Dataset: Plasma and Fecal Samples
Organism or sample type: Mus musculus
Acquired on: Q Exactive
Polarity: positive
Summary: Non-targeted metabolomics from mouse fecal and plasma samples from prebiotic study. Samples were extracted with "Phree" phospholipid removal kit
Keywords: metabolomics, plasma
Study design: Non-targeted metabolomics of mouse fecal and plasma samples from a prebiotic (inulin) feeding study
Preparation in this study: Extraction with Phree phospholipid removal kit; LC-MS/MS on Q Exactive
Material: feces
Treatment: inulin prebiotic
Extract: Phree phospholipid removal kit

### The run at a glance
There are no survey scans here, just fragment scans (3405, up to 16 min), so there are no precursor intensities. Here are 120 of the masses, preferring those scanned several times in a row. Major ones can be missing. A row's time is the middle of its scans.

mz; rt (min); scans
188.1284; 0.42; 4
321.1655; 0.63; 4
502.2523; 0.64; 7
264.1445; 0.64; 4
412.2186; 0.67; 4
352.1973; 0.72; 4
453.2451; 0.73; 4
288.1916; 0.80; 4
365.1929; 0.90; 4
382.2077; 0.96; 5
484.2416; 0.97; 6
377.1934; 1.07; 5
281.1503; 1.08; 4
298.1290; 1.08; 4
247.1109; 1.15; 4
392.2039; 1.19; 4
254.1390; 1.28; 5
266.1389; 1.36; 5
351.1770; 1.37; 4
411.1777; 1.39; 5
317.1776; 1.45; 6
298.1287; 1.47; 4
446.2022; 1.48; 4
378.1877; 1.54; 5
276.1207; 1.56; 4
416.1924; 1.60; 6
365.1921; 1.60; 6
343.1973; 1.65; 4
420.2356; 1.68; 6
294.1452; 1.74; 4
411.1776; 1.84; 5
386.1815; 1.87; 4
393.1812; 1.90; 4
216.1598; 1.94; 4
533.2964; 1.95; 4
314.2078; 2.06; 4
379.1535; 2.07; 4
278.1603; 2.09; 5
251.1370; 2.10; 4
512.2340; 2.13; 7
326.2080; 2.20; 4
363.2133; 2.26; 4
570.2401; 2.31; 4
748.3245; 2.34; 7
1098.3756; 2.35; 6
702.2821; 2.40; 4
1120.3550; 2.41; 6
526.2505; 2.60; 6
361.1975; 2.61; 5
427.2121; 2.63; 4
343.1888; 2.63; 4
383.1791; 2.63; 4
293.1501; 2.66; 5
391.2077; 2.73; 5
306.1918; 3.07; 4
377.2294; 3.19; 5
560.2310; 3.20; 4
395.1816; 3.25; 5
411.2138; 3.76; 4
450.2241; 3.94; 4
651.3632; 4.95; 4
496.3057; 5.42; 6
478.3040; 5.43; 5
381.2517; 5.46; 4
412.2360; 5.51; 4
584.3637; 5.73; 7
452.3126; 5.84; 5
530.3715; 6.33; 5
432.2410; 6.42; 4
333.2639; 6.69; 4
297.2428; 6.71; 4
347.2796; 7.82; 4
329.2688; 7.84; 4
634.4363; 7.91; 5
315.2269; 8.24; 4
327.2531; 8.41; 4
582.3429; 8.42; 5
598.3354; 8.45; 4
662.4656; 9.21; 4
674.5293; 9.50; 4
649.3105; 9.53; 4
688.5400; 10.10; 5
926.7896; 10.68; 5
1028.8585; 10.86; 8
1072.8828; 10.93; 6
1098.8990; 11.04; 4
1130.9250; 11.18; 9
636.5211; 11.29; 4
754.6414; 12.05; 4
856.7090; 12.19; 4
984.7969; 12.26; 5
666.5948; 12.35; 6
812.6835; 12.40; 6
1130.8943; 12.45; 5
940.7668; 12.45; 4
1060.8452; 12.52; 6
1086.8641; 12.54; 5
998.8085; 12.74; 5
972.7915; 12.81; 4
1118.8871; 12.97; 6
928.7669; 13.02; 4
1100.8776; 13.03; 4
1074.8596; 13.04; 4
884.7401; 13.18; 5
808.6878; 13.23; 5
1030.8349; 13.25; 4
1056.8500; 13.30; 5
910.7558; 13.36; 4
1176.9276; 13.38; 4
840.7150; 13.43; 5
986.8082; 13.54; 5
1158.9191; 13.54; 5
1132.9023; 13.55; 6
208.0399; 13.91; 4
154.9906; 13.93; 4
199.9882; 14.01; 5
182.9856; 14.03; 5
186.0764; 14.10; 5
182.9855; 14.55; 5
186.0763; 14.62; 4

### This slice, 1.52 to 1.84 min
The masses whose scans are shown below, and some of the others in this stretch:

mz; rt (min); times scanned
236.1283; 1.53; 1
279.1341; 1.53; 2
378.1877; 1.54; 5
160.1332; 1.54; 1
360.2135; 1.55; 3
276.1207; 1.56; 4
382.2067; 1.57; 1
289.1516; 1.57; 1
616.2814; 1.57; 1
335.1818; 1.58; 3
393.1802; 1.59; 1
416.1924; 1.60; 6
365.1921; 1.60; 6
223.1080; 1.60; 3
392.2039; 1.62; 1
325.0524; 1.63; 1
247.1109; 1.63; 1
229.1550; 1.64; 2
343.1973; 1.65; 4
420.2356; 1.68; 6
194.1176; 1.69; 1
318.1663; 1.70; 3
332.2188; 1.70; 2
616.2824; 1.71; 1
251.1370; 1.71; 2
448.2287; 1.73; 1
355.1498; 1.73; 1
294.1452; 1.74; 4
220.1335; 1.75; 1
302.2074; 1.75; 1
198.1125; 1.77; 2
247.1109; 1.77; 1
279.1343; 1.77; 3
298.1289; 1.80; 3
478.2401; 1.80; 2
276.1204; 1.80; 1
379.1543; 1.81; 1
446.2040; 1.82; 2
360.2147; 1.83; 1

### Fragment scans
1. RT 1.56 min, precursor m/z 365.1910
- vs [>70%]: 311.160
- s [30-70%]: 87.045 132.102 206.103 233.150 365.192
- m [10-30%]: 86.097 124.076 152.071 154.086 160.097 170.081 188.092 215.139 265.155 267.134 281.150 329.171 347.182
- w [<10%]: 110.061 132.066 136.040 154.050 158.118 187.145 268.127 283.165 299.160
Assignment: Neutral losses: H2O to 347.182, 2 H2O to 329.171, 3 H2O to 311.160, C5H8O4 to 233.150. Likely formula C15H28N2O8 ([M+H]+, ion C15H29N2O8+). Confidence 0.74.

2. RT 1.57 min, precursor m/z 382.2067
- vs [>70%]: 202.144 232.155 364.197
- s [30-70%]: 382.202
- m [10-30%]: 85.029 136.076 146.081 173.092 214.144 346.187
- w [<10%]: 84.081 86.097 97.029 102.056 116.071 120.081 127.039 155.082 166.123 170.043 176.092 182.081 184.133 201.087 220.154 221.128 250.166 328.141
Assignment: Likely formula C16H31NO9 ([M+H]+, ion C16H32NO9+). Confidence 0.90. Likely class: Organooxygen compounds.

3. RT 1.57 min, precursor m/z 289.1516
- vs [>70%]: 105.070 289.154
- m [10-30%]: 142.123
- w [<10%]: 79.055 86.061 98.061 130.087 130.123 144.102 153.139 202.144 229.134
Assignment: By mass alone: 105.070 C8H9+, 98.061 C5H8NO+.

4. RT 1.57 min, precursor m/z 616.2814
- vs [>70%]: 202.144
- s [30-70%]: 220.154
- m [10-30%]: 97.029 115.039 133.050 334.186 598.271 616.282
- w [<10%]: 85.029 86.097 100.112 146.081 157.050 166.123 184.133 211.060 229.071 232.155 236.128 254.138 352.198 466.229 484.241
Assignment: Neutral losses: H2O to 598.271. By mass alone: 166.123 C10H16NO+, 146.081 C6H12NO3+, 115.039 C5H7O3+, 97.029 C5H5O2+, 85.029 C4H5O2+. Candidate ion formulas, none certain: C25H46NO16+ 0.90. The first would be C25H45NO16 as [M+H]+.

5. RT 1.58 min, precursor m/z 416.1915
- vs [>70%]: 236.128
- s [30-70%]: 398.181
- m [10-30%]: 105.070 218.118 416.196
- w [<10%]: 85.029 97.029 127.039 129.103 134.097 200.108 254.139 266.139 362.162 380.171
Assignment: Best ion formula, uncertain: C19H30NO9+. Confidence 0.71.

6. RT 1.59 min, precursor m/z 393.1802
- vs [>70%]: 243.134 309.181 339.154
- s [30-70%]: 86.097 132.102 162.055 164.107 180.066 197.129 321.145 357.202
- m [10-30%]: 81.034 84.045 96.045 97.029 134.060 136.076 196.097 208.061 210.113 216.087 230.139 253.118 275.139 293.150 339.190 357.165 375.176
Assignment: By mass alone: 136.076 C8H10NO+, 132.102 C6H14NO2+, 86.097 C5H12N+, 84.045 C4H6NO+, 81.034 C5H5O+. Commonly read as 136.076 (tyrosine immonium), 86.097 (leucine or isoleucine immonium), 84.045 (glutamate or glutamine fragment), though other structures fit.

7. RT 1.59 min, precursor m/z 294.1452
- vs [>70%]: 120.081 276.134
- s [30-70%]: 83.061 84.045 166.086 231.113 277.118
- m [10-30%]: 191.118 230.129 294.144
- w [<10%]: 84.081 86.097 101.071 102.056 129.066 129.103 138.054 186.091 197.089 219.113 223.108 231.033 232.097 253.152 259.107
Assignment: Neutral losses: NH3 to 277.118, H2O to 276.134, CH2O2 + H2O to 230.129. [M+H]+ of C14H19N3O4; a weak lead is Gln-Phe, NC(=O)CCC(N)C(=O)NC(Cc1ccccc1)C(=O)O or something close to it. Confidence 0.68. Likely class: Carboxylic acids and derivatives.

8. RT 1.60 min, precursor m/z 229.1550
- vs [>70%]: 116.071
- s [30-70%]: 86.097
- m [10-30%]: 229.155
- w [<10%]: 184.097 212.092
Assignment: [M+H]+ of C11H20N2O3; a weak lead is H-Ile-Pro-OH, CCC(C)C(N)C(=O)N1CCCC1C(=O)O or something close to it. Confidence 0.60. Likely class: Carboxylic acids and derivatives.
Candidates for C11H20N2O3 [M+H]+, with the chance of each:
  37% H-Ile-Pro-OH, CCC(C)C(N)C(=O)N1CCCC1C(=O)O
  8% Leucylproline, CC(C)CC(N)C(=O)N1CCCC1C(=O)O
  55% other

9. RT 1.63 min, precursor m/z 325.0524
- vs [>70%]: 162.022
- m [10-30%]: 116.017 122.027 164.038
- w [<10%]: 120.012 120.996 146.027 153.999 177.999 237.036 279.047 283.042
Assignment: [M+H]+ of N,N'-Diacetyl-L-cystine (C10H16N2O6S2); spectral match. CC(=O)NC(CSSCC(NC(C)=O)C(=O)O)C(=O)O. Compound class: Carboxylic acids and derivatives.

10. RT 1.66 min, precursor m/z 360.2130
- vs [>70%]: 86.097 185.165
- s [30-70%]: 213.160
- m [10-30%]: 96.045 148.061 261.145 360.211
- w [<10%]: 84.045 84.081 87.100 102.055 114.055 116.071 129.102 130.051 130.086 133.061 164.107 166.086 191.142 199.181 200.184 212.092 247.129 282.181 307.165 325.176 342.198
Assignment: Likely formula C16H29N3O6 ([M+H]+, ion C16H30N3O6+). Confidence 0.97. Likely class: Polypeptides.
Candidates for C16H29N3O6 [M+H]+, with the chance of each:
  18% Leu-Val-Glu, CC(C)CC(N)C(=O)NC(C(=O)NC(CCC(=O)O)C(=O)O)C(C)C
  9% Ile-Val-Glu, CCC(C)C(N)C(=O)NC(C(=O)NC(CCC(=O)O)C(=O)O)C(C)C
  4% Val-Leu-Glu, CC(C)CC(NC(=O)C(N)C(C)C)C(=O)NC(CCC(=O)O)C(=O)O
  69% other

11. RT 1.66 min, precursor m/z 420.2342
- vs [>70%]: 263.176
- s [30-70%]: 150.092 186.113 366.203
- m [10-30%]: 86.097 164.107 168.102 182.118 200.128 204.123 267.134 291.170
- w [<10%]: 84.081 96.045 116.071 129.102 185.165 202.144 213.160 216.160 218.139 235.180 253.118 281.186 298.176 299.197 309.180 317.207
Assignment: Neutral losses: 3 H2O to 366.203. Best ion formula, uncertain: C18H34N3O8+. This ion alone may not settle the call. Confidence 0.54.

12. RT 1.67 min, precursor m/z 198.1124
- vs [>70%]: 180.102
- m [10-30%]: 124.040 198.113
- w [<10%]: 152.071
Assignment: Neutral losses: H2O to 180.102. Likely formula C10H15NO3 ([M+H]+, ion C10H16NO3+). Confidence 0.82.
Candidates for C10H15NO3 [M+H]+, with the chance of each:
  7% Desglymidodrine, COc1ccc(OC)c(C(O)CN)c1
  4% 2-(butan-2-yl)-5-(hydroxymethyl)pyridine-3,4-diol, CCC(C)c1ncc(CO)c(O)c1O
  4% Dioxifedrine, CNC(C)C(O)c1ccc(O)c(O)c1
  85% other

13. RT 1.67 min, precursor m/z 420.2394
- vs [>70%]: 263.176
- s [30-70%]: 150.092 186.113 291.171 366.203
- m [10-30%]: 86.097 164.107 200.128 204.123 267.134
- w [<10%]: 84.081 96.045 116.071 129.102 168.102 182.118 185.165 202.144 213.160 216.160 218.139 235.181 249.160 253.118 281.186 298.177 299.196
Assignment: By mass alone: 164.107 C10H14NO+, 150.092 C9H12NO+, 129.102 C6H13N2O+, 86.097 C5H12N+, 84.081 C5H10N+.

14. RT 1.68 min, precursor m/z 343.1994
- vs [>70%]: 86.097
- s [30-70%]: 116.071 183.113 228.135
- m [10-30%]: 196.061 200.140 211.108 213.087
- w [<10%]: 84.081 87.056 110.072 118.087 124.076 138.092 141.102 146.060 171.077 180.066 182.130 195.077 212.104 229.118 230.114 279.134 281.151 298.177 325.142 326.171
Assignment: [M+H]+ of C15H26N4O5; a weak lead is Leu-Asn-Pro, CC(C)CC(N)C(=O)NC(CC(N)=O)C(=O)N1CCCC1C(=O)O or something close to it. Confidence 0.53. Likely class: Polypeptides.

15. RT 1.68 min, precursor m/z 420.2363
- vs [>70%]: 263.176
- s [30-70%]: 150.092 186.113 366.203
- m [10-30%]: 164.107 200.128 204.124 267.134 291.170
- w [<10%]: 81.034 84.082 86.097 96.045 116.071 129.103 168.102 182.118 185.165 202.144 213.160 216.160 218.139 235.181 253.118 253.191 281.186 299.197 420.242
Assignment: By mass alone: 129.103 C6H13N2O+, 86.097 C5H12N+, 84.082 C5H10N+. Candidate ion formulas, none certain: C19H30N7O4+ 0.10.

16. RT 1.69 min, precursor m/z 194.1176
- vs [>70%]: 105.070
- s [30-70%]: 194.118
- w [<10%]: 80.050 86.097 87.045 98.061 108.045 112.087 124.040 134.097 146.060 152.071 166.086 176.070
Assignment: The ion is C11H16NO2+. Confidence 1.00.

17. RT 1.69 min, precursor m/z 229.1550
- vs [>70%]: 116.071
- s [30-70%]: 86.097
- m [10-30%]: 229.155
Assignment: Likely formula C11H20N2O3 ([M+H]+, ion C11H21N2O3+). Confidence 0.99. Likely class: Carboxylic acids and derivatives.
Candidates for C11H20N2O3 [M+H]+, with the chance of each:
  29% H-Ile-Pro-OH, CCC(C)C(N)C(=O)N1CCCC1C(=O)O
  17% Leucylproline, CC(C)CC(N)C(=O)N1CCCC1C(=O)O
  54% other

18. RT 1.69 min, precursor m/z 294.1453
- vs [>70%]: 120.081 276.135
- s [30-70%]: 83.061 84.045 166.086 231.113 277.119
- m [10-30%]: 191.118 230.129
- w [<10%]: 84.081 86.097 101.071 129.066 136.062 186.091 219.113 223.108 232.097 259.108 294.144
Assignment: Neutral losses: NH3 to 277.119, H2O to 276.135, CH2O2 + H2O to 230.129. [M+H]+ of C14H19N3O4; a weak lead is Gln-Phe, NC(=O)CCC(N)C(=O)NC(Cc1ccccc1)C(=O)O or something close to it. Confidence 0.69. Likely class: Carboxylic acids and derivatives.

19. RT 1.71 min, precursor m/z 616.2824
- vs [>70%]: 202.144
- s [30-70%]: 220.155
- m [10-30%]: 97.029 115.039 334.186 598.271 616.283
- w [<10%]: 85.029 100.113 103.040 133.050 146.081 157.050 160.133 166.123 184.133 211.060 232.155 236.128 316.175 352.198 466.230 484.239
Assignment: By mass alone: 166.123 C10H16NO+, 146.081 C6H12NO3+, 115.039 C5H7O3+, 97.029 C5H5O2+, 85.029 C4H5O2+. Candidate ion formulas, none certain: C25H46NO16+ 0.67; C36H43NO6P+ 0.23.

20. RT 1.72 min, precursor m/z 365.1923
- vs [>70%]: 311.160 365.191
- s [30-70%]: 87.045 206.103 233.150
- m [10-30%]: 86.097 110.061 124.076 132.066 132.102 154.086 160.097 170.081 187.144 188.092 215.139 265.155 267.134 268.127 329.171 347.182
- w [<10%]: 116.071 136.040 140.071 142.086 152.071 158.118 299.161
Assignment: Neutral losses: H2O to 347.182, 2 H2O to 329.171, 3 H2O to 311.160, C5H8O4 to 233.150. Likely formula C15H28N2O8 ([M+H]+, ion C15H29N2O8+). Confidence 0.74.

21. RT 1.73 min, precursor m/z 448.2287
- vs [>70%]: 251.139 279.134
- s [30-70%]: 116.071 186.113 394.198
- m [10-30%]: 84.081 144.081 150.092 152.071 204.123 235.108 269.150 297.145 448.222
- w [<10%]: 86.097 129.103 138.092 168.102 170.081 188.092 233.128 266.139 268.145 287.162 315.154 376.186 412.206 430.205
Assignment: Neutral losses: 3 H2O to 394.198. By mass alone: 152.071 C8H10NO2+, 150.092 C9H12NO+, 144.081 C10H10N+, 116.071 C5H10NO2+, 84.081 C5H10N+. Commonly read as 84.081 (lysine or pipecolate immonium), though other structures fit.

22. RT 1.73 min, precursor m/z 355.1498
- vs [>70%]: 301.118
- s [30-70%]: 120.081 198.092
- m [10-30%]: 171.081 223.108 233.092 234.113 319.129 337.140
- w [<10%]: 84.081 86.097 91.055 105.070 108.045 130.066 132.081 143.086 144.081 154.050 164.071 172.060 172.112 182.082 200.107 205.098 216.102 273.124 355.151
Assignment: Neutral losses: H2O to 337.140, 2 H2O to 319.129, 3 H2O to 301.118, C5H8O4 to 223.108. Likely formula C16H22N2O7 ([M+H]+, ion C16H23N2O7+). Confidence 0.87.

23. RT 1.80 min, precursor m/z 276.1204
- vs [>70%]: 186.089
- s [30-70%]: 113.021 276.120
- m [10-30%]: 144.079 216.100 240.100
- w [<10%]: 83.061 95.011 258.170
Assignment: Likely formula C13H19NO4 ([M+Na]+, ion C13H19NNaO4+). Confidence 0.99. Likely class: Benzene and substituted derivatives.

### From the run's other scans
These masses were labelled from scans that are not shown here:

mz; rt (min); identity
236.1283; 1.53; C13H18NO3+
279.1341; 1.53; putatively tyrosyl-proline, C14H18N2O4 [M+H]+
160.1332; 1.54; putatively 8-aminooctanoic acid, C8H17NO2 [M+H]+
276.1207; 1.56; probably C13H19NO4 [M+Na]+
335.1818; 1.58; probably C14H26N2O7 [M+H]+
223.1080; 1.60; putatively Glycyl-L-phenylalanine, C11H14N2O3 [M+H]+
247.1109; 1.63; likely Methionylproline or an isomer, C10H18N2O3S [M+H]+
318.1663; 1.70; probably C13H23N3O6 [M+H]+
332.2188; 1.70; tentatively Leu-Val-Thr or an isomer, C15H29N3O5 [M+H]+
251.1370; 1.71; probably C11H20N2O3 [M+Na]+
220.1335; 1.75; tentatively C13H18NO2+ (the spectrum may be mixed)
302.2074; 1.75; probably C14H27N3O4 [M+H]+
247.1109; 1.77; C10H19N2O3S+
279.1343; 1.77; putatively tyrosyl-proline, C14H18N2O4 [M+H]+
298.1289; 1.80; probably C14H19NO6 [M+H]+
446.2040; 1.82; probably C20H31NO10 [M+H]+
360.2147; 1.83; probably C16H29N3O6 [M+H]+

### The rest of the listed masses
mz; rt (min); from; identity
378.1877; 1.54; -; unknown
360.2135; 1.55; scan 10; probably C16H29N3O6 [M+H]+
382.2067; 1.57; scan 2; probably C16H31NO9 [M+H]+
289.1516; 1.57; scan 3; unknown
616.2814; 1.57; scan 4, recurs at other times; unknown (perhaps background, or a peak's tail)
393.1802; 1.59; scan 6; unknown
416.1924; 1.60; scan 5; tentatively C19H30NO9+
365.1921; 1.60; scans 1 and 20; probably C15H28N2O8 [M+H]+
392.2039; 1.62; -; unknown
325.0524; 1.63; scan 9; putatively N,N'-Diacetyl-L-cystine, C10H16N2O6S2 [M+H]+
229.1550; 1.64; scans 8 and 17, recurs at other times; tentatively H-Ile-Pro-OH or an isomer, C11H20N2O3 [M+H]+ (perhaps background, or a peak's tail)
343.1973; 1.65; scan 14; tentatively Leu-Asn-Pro or an isomer, C15H26N4O5 [M+H]+
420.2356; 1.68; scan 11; tentatively C18H34N3O8+
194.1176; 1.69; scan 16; C11H16NO2+
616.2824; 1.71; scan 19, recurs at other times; unknown (perhaps background, or a peak's tail)
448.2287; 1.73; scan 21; unknown
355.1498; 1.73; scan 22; probably C16H22N2O7 [M+H]+
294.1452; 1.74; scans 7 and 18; tentatively Gln-Phe or an isomer, C14H19N3O4 [M+H]+
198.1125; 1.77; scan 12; probably C10H15NO3 [M+H]+
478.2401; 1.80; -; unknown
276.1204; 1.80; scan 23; probably C13H19NO4 [M+Na]+
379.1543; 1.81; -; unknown